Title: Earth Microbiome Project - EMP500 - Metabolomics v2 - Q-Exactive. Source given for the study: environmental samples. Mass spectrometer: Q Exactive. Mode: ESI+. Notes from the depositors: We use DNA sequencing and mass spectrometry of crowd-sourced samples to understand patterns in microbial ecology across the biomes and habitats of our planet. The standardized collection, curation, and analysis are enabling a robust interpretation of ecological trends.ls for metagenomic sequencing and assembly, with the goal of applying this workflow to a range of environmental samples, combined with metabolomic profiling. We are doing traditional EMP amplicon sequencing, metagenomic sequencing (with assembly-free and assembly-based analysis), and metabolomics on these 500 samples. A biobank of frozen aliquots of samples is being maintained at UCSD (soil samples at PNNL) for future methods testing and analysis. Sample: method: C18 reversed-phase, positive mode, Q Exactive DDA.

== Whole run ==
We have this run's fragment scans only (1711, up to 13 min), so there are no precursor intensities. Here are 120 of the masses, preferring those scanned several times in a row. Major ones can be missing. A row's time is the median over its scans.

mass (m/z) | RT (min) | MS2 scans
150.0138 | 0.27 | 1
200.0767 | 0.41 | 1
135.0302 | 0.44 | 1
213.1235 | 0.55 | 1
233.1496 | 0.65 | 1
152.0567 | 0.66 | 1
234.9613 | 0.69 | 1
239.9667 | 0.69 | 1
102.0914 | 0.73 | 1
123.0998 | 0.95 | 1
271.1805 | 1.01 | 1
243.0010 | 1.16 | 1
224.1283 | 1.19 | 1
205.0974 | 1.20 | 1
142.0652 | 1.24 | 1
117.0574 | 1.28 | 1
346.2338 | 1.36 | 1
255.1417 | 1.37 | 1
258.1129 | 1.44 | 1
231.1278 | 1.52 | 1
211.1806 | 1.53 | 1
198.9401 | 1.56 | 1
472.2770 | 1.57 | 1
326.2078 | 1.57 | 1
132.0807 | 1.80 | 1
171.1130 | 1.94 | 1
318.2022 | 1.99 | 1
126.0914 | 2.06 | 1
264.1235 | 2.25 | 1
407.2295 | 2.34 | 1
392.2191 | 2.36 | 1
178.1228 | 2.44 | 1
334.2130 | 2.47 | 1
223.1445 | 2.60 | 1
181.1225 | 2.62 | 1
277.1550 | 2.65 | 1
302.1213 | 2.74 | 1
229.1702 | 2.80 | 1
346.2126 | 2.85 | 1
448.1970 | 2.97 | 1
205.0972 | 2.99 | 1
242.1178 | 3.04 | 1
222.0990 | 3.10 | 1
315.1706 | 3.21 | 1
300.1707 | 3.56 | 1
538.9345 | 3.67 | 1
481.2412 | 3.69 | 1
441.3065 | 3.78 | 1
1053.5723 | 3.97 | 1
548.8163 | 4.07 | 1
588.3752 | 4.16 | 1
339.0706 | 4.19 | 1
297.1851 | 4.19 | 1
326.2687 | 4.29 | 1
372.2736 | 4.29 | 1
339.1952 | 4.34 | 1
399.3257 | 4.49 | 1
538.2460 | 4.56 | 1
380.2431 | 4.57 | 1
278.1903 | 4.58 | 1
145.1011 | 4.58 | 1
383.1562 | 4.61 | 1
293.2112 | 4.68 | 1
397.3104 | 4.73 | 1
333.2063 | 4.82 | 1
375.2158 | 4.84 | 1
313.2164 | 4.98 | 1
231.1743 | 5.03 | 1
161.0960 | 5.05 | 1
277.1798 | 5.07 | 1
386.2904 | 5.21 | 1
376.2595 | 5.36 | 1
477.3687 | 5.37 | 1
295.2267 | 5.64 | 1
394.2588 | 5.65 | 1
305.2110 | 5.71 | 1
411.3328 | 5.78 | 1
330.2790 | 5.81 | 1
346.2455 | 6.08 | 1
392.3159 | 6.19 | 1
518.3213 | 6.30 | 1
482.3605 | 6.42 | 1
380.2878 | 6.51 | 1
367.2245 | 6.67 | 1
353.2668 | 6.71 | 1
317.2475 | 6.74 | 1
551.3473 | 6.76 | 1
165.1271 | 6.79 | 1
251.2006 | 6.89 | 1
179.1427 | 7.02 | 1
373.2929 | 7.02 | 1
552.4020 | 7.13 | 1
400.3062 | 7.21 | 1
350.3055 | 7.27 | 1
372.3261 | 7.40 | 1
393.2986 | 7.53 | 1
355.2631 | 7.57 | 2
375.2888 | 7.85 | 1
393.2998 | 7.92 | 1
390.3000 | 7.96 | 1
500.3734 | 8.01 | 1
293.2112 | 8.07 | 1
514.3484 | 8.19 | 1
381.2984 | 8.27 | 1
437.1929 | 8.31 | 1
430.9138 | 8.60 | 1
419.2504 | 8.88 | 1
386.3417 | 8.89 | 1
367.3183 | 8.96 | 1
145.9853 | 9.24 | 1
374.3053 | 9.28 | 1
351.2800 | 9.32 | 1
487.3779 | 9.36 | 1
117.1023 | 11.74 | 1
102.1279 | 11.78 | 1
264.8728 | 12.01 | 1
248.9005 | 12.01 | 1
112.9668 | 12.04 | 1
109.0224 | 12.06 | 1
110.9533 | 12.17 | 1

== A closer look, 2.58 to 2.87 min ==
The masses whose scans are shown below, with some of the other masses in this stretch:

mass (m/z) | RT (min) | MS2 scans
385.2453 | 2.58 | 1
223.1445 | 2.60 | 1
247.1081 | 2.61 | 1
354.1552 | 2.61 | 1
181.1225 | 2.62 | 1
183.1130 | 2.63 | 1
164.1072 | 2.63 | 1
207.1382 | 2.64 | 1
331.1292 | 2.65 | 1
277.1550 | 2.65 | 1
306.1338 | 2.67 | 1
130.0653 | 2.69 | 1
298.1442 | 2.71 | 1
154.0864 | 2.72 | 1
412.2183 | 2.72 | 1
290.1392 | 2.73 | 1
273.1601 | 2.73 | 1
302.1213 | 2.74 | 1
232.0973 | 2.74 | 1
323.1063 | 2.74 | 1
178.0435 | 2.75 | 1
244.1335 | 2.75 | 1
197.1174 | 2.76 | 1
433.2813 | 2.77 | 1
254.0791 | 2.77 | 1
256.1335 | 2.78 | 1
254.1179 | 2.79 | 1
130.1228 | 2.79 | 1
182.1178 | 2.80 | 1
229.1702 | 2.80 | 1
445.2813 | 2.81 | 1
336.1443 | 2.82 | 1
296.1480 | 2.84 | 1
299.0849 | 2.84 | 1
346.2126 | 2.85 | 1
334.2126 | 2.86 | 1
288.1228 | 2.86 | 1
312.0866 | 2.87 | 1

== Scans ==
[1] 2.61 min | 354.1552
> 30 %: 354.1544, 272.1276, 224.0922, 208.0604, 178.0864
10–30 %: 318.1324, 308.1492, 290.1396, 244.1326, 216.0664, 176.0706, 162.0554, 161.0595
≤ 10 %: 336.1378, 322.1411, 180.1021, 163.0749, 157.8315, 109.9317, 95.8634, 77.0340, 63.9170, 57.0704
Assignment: Ion C17H24NO7+, likely [M+H]+ of C17H23NO7; structure open.
Peaks:
m/z 354.1544 C17H24NO7+ precursor
m/z 308.1492 C16H22NO5+ loss of CH2O2
m/z 290.1396 C16H20NO4+ loss of CH2O2 + H2O
m/z 272.1276 C16H18NO3+
m/z 244.1326 C15H18NO2+
m/z 224.0922 C11H14NO4+
m/z 208.0604 C10H10NO4+
m/z 180.1021 C10H14NO2+
m/z 178.0864 C10H12NO2+
m/z 176.0706 C10H10NO2+
m/z 163.0749 C10H11O2+
m/z 162.0554 C9H8NO2+
m/z 161.0595 C10H9O2+
m/z 57.0704 C4H9+

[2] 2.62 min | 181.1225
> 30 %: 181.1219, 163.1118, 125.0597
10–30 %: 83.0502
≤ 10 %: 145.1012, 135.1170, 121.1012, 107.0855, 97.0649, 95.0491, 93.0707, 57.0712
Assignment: Ion C11H17O2+, likely [M+H]+ of C11H16O2; structure open.
Peaks:
m/z 181.1219 C11H17O2+ precursor
m/z 163.1118 C11H15O+ loss of H2O
m/z 145.1012 C11H13+ loss of 2 H2O
m/z 135.1170 C10H15+ loss of CH2O2
m/z 125.0597 C7H9O2+ loss of C4H8
m/z 121.1012 C9H13+ loss of C2H4O2
m/z 107.0855 C8H11+ loss of C3H6O2
m/z 97.0649 C6H9O+ loss of C5H8O
m/z 95.0491 C6H7O+ loss of C5H10O
Ranked candidates for C11H16O2 [M+H]+:
3-methyl-1-(7-oxabicyclo[2.2.1]heptan-2-yl)but-2-en-1-one, CC(C)=CC(=O)C1CC2CCC1O2: 0.09
2,2-dimethyl-5,6,7,8-tetrahydro-3H-chromen-4-one, CC1(C)CC(=O)C2=C(CCCC2)O1: 0.06
CC(C)=CC(=O)CC1CCCC1=O (in silico): 0.03
none of these: 0.82

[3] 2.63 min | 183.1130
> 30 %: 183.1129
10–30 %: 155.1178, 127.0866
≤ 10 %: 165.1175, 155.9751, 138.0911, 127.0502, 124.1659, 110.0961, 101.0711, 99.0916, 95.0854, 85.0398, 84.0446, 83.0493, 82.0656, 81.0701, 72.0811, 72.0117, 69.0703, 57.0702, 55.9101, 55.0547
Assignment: Ion formula probably C9H15N2O2+.
Peaks:
m/z 183.1129 C9H15N2O2+ precursor
m/z 155.1178 C8H15N2O+ loss of CO
m/z 138.0911 C8H12NO+ loss of CH3NO
m/z 127.0866 C6H11N2O+ loss of C3H4O
m/z 127.0502 C5H7N2O2+ loss of C4H8
m/z 110.0961 C7H12N+ loss of C2H3NO2
m/z 101.0711 C4H9N2O+ loss of C5H6O
m/z 99.0916 C5H11N2+ loss of C4H4O2
m/z 95.0854 C7H11+ loss of C2H4N2O2
m/z 85.0398 C3H5N2O+ loss of C6H10O
m/z 84.0446 C4H6NO+ loss of C5H9NO
m/z 83.0493 C5H7O+
m/z 81.0701 C6H9+
m/z 72.0811 C4H10N+
m/z 69.0703 C5H9+
m/z 57.0702 C4H9+
m/z 55.0547 C4H7+

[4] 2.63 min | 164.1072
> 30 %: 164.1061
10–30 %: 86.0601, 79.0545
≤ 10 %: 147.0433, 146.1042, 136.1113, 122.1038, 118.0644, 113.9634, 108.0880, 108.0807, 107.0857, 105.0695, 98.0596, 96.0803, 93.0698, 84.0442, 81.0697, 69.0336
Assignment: Ion formula C10H14NO+; adduct and structure open.
Peaks:
m/z 164.1061 C10H14NO+ precursor
m/z 136.1113 C9H14N+ loss of CO
m/z 118.0644 C8H8N+ loss of C2H6O
m/z 108.0807 C7H10N+ loss of C3H4O
m/z 107.0857 C8H11+ loss of C2H3NO
m/z 105.0695 C8H9+ loss of C2H5NO
m/z 98.0596 C5H8NO+ loss of C5H6
m/z 96.0803 C6H10N+ loss of C4H4O
m/z 93.0698 C7H9+ loss of C3H5NO
m/z 86.0601 C4H8NO+ loss of C6H6
m/z 84.0442 C4H6NO+ loss of C6H8
m/z 81.0697 C6H9+ loss of C4H5NO
m/z 79.0545 C6H7+ loss of C4H7NO
m/z 69.0336 C4H5O+ loss of C6H9N

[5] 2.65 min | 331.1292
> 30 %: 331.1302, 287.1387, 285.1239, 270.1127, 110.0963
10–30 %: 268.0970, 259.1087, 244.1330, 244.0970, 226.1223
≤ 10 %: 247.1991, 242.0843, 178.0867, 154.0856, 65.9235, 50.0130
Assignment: Formula C17H18N2O5 ([M+H]+), rings plus double bonds: 10. No structure assigned.
Peaks:
m/z 331.1302 C17H19N2O5+ precursor
m/z 287.1387 C16H19N2O3+ loss of CO2
m/z 285.1239 C16H17N2O3+ loss of CH2O2
m/z 270.1127 C16H16NO3+ loss of CH3NO2
m/z 268.0970 C16H14NO3+ loss of CH5NO2
m/z 259.1087 C14H15N2O3+ loss of C3H4O2
m/z 244.1330 C15H18NO2+ loss of C2HNO3
m/z 244.0970 C14H14NO3+ loss of C3H5NO2
m/z 242.0843 C17H10N2+•
m/z 226.1223 C15H16NO+
m/z 178.0867 C10H12NO2+
m/z 154.0856 C8H12NO2+
m/z 110.0963 C7H12N+

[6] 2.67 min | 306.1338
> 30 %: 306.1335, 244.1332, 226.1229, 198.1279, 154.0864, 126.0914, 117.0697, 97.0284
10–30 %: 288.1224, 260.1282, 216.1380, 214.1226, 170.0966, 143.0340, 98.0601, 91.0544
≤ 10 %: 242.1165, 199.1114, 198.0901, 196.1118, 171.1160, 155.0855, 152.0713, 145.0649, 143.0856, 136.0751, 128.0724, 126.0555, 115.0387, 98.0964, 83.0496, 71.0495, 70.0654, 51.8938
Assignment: Ion formula C16H20NO5+; adduct and structure open.
Peaks:
m/z 306.1335 C16H20NO5+ precursor
m/z 288.1224 C16H18NO4+ loss of H2O
m/z 260.1282 C15H18NO3+ loss of CH2O2
m/z 244.1332 C15H18NO2+ loss of CH2O3
m/z 226.1229 C15H16NO+ loss of CH4O4
m/z 216.1380 C14H18NO+ loss of C2H2O4
m/z 214.1226 C14H16NO+ loss of C2H4O4
m/z 199.1114 C14H15O+
m/z 198.1279 C14H16N+
m/z 196.1118 C14H14N+
m/z 171.1160 C13H15+
m/z 170.0966 C12H12N+
m/z 155.0855 C12H11+
m/z 154.0864 C8H12NO2+
m/z 152.0713 C8H10NO2+
m/z 145.0649 C10H9O+
m/z 143.0856 C11H11+
m/z 143.0340 C6H7O4+
m/z 136.0751 C8H10NO+
m/z 126.0914 C7H12NO+
m/z 126.0555 C6H8NO2+
m/z 117.0697 C9H9+
m/z 115.0387 C5H7O3+
m/z 98.0964 C6H12N+
m/z 98.0601 C5H8NO+
m/z 97.0284 C5H5O2+
m/z 91.0544 C7H7+
m/z 83.0496 C5H7O+
m/z 71.0495 C4H7O+
m/z 70.0654 C4H8N+

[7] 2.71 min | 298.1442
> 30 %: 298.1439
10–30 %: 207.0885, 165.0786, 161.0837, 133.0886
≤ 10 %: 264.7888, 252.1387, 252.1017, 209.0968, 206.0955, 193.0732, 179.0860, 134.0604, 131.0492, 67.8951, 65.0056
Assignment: Ion formula probably C18H20NO3+.
Peaks:
m/z 298.1439 C18H20NO3+ precursor
m/z 252.1387 C17H18NO+ loss of CH2O2
m/z 252.1017 C16H14NO2+ loss of C2H6O
m/z 209.0968 C15H13O+ loss of C3H7NO2
m/z 207.0885 C11H13NO3+•
m/z 206.0955 C15H12N+ loss of C3H8O3
m/z 193.0732 C10H11NO3+•
m/z 179.0860 C14H11+
m/z 165.0786 C9H11NO2+•
m/z 161.0837 C10H11NO+•
m/z 134.0604 C8H8NO+
m/z 131.0492 C9H7O+

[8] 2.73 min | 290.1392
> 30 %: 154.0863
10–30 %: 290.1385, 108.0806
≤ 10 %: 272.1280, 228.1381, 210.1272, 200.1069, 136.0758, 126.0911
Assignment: Ion formula probably C16H20NO4+.
Peaks:
m/z 290.1385 C16H20NO4+ precursor
m/z 272.1280 C16H18NO3+ loss of H2O
m/z 200.1069 C13H14NO+ loss of C3H6O3
m/z 154.0863 C8H12NO2+
m/z 108.0806 C7H10N+

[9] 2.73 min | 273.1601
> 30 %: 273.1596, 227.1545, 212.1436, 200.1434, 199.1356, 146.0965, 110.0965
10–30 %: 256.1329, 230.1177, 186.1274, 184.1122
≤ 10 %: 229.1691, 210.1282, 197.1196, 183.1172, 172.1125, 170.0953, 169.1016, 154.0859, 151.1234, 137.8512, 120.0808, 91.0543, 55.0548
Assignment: Ion C16H21N2O2+, likely [M+H]+ of C16H20N2O2; structure open.
Peaks:
m/z 273.1596 C16H21N2O2+ precursor
m/z 256.1329 C16H18NO2+ loss of NH3
m/z 230.1177 C14H16NO2+ loss of C2H5N
m/z 229.1691 C15H21N2+ loss of CO2
m/z 227.1545 C15H19N2+ loss of CH2O2
m/z 212.1436 C15H18N+ loss of CH3NO2
m/z 210.1282 C15H16N+ loss of CH5NO2
m/z 200.1434 C14H18N+ loss of C2H3NO2
m/z 199.1356 C14H17N+•
m/z 186.1274 C13H16N+ loss of C3H5NO2
m/z 184.1122 C13H14N+ loss of C3H7NO2
m/z 183.1172 C14H15+ loss of C2H6N2O2
m/z 169.1016 C13H13+
m/z 151.1234 C9H15N2+
m/z 146.0965 C10H12N+
m/z 110.0965 C7H12N+
m/z 91.0543 C7H7+

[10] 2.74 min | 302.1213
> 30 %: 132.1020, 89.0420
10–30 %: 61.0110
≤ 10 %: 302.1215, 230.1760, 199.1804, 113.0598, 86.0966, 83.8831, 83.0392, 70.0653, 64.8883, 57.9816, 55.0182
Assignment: Ranked ion formulas (unconfirmed): C17H20NO2S+, score 0.85. Top candidate: [M+H]+ of C17H19NO2S. Assuming C17H20NO2S+: fragments: 132.1020 C6H14NO2+, 89.0420 C4H9S+, 61.0110 C2H5S+.

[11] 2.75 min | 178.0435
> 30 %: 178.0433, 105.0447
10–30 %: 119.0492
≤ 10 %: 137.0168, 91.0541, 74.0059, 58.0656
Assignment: Ion C8H8N3S+, likely [M+H]+ of C8H7N3S; structure open.
Peaks:
m/z 178.0433 C8H8N3S+ precursor
m/z 137.0168 C6H5N2S+ loss of C2H3N
m/z 105.0447 C6H5N2+ loss of C2H3NS
m/z 91.0541 C7H7+ loss of CHN3S
m/z 74.0059 C2H4NS+
Ranked candidates for C8H7N3S [M+H]+:
3-methyl-5-pyridin-4-yl-1,2,4-thiadiazole, Cc1nsc(-c2ccncc2)n1: 0.38
3-methyl-5-pyridin-2-yl-1,2,4-thiadiazole, Cc1nsc(-c2ccccn2)n1: 0.11
none of these: 0.51

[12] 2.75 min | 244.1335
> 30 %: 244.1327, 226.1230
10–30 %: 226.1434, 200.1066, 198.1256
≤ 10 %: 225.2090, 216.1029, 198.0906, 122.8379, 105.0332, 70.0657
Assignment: Ion formula C15H18NO2+; adduct and structure open.
Peaks:
m/z 244.1327 C15H18NO2+ precursor
m/z 226.1230 C15H16NO+ loss of H2O
m/z 200.1066 C13H14NO+ loss of C2H4O
m/z 198.0906 C13H12NO+ loss of C2H6O
m/z 105.0332 C7H5O+
m/z 70.0657 C4H8N+
Ranked candidates for C15H17NO2 [M+H]+:
Sterostrein Q, CC1(C)C=C2C(=O)c3cnccc3C(C)(O)C2C1: 0.24
Sterostrein O, CC1(C)CC2=C(C1)C(C)(O)c1ccncc1C2=O: 0.06
none of these: 0.70

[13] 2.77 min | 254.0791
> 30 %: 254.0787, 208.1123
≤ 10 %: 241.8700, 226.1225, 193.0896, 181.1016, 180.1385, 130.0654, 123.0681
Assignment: Ion formula C13H13NNaO3+; adduct and structure open. Another ion of the same compound would help confirm this.

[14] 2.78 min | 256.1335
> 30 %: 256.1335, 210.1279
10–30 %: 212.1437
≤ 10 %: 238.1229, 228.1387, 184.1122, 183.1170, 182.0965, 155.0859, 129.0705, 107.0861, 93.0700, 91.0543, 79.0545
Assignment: Comes out with scan 9, and together they fit one molecule, C16H20N2O2, as [M+H]+ there and [M+H-NH3]+ here. The ion is then C16H18NO2+.
Peaks:
m/z 256.1335 C16H18NO2+ precursor
m/z 238.1229 C16H16NO+ loss of H2O
m/z 228.1387 C15H18NO+ loss of CO
m/z 212.1437 C15H18N+ loss of CO2
m/z 210.1279 C15H16N+ loss of CH2O2
m/z 183.1170 C14H15+ loss of C2H3NO2
m/z 91.0543 C7H7+

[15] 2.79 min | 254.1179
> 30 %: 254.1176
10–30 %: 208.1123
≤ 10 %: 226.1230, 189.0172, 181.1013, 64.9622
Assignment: Ion formula C16H16NO2+; adduct and structure open.
Peaks:
m/z 254.1176 C16H16NO2+ precursor
m/z 226.1230 C15H16NO+ loss of CO
m/z 208.1123 C15H14N+ loss of CH2O2
m/z 181.1013 C14H13+ loss of C2H3NO2
Ranked candidates for C16H15NO2 [M+H]+:
5,6-diphenylmorpholin-2-one, O=C1CNC(c2ccccc2)C(c2ccccc2)O1: 0.22
none of these: 0.78

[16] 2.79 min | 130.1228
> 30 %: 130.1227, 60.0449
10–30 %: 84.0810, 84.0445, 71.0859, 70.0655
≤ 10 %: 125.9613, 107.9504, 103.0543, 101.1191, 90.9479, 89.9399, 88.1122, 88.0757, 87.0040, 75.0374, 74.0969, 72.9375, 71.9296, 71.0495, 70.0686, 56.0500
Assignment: Ion C7H16NO+, likely [M+H]+ of C7H15NO; structure open. This scan alone may not settle the call.
Peaks:
m/z 130.1227 C7H16NO+ precursor
m/z 88.1122 C5H14N+ loss of C2H2O
m/z 88.0757 C4H10NO+ loss of C3H6
m/z 84.0810 C5H10N+ loss of C2H6O
m/z 74.0969 C4H12N+ loss of C3H4O
m/z 71.0859 C5H11+ loss of C2H5NO
m/z 71.0495 C4H7O+ loss of C3H9N
m/z 70.0655 C4H8N+ loss of C3H8O
m/z 60.0449 C2H6NO+ loss of C5H10
m/z 56.0500 C3H6N+ loss of C4H10O
Ranked candidates for C7H15NO [M+H]+:
N-pentylacetamide, CCCCCNC(C)=O: 0.19
none of these: 0.81

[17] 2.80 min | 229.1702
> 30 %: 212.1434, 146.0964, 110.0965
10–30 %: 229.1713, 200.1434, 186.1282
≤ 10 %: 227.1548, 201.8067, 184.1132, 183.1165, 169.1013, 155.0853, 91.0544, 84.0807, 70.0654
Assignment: Ion C15H21N2+, likely [M+H]+ of C15H20N2; structure open.
Peaks:
m/z 229.1713 C15H21N2+ precursor
m/z 212.1434 C15H18N+ loss of NH3
m/z 200.1434 C14H18N+ loss of CH3N
m/z 186.1282 C13H16N+ loss of C2H5N
m/z 146.0964 C10H12N+ loss of C5H9N
m/z 110.0965 C7H12N+
m/z 70.0654 C4H8N+
Ranked candidates for C15H20N2 [M+H]+:
3-phenyl-1,5-diazatricyclo[5.2.2.02,6]undecane, c1ccc(C2CNC3C4CCN(CC4)C23)cc1: 0.20
c1ccc2c(c1)CNC1C3CCN(CC3)C1C2: 0.04
none of these: 0.76

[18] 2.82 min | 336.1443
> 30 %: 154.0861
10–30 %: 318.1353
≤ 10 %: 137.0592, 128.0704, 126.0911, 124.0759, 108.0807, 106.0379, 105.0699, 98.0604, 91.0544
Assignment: Ion C17H22NO6+, likely [M+H]+ of C17H21NO6; structure open.
Peaks:
m/z 154.0861 C8H12NO2+
m/z 108.0807 C7H10N+
m/z 105.0699 C8H9+

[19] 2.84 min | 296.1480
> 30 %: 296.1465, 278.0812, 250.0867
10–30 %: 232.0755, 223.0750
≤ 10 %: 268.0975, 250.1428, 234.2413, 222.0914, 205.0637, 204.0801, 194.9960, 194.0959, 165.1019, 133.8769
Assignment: Losses from the precursor: CH2O2 to 250.1428. By mass alone: 165.1019 C9H13N2O+.

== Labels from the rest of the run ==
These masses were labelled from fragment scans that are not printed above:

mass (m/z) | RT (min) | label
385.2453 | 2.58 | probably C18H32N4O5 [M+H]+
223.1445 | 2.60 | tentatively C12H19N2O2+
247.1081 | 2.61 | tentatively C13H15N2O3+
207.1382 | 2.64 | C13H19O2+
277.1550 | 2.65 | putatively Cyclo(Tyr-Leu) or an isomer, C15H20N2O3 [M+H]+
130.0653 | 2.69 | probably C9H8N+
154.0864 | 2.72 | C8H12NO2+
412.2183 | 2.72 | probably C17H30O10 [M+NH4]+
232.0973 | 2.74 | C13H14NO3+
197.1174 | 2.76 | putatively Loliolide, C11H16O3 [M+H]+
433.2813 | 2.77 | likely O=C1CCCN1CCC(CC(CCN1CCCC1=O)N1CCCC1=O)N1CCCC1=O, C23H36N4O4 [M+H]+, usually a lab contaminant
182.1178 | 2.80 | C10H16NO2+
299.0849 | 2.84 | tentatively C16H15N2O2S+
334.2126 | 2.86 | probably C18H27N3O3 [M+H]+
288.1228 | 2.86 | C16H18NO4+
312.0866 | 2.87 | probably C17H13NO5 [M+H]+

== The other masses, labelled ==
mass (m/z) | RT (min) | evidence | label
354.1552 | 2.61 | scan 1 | probably C17H23NO7 [M+H]+
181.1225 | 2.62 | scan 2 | probably C11H16O2 [M+H]+
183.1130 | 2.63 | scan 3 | tentatively C9H15N2O2+
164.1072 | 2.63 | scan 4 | C10H14NO+
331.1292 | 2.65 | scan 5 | probably C17H18N2O5 [M+H]+
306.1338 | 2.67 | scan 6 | C16H20NO5+
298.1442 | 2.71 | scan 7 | tentatively C18H20NO3+
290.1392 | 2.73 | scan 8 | tentatively C16H20NO4+
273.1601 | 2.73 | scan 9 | probably C16H20N2O2 [M+H]+
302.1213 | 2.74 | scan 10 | unknown
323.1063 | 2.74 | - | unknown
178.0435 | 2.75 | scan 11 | probably C8H7N3S [M+H]+
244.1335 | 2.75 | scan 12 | C15H18NO2+
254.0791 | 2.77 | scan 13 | probably C13H13NNaO3+
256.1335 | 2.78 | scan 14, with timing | probably [M+H-NH3]+ of the molecule that gives 273.1601 (C16H20N2O2)
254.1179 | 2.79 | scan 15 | C16H16NO2+
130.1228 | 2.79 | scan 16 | probably C7H15NO [M+H]+
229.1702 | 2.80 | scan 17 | probably C15H20N2 [M+H]+
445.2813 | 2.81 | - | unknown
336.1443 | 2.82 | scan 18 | probably C17H21NO6 [M+H]+
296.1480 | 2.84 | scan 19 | unknown
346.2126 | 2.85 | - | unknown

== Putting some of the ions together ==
- At 2.73 min, 2 masses probably come from one molecule, C16H20N2O2: 273.1601 [M+H]+ and 256.1335 [M+H-NH3]+.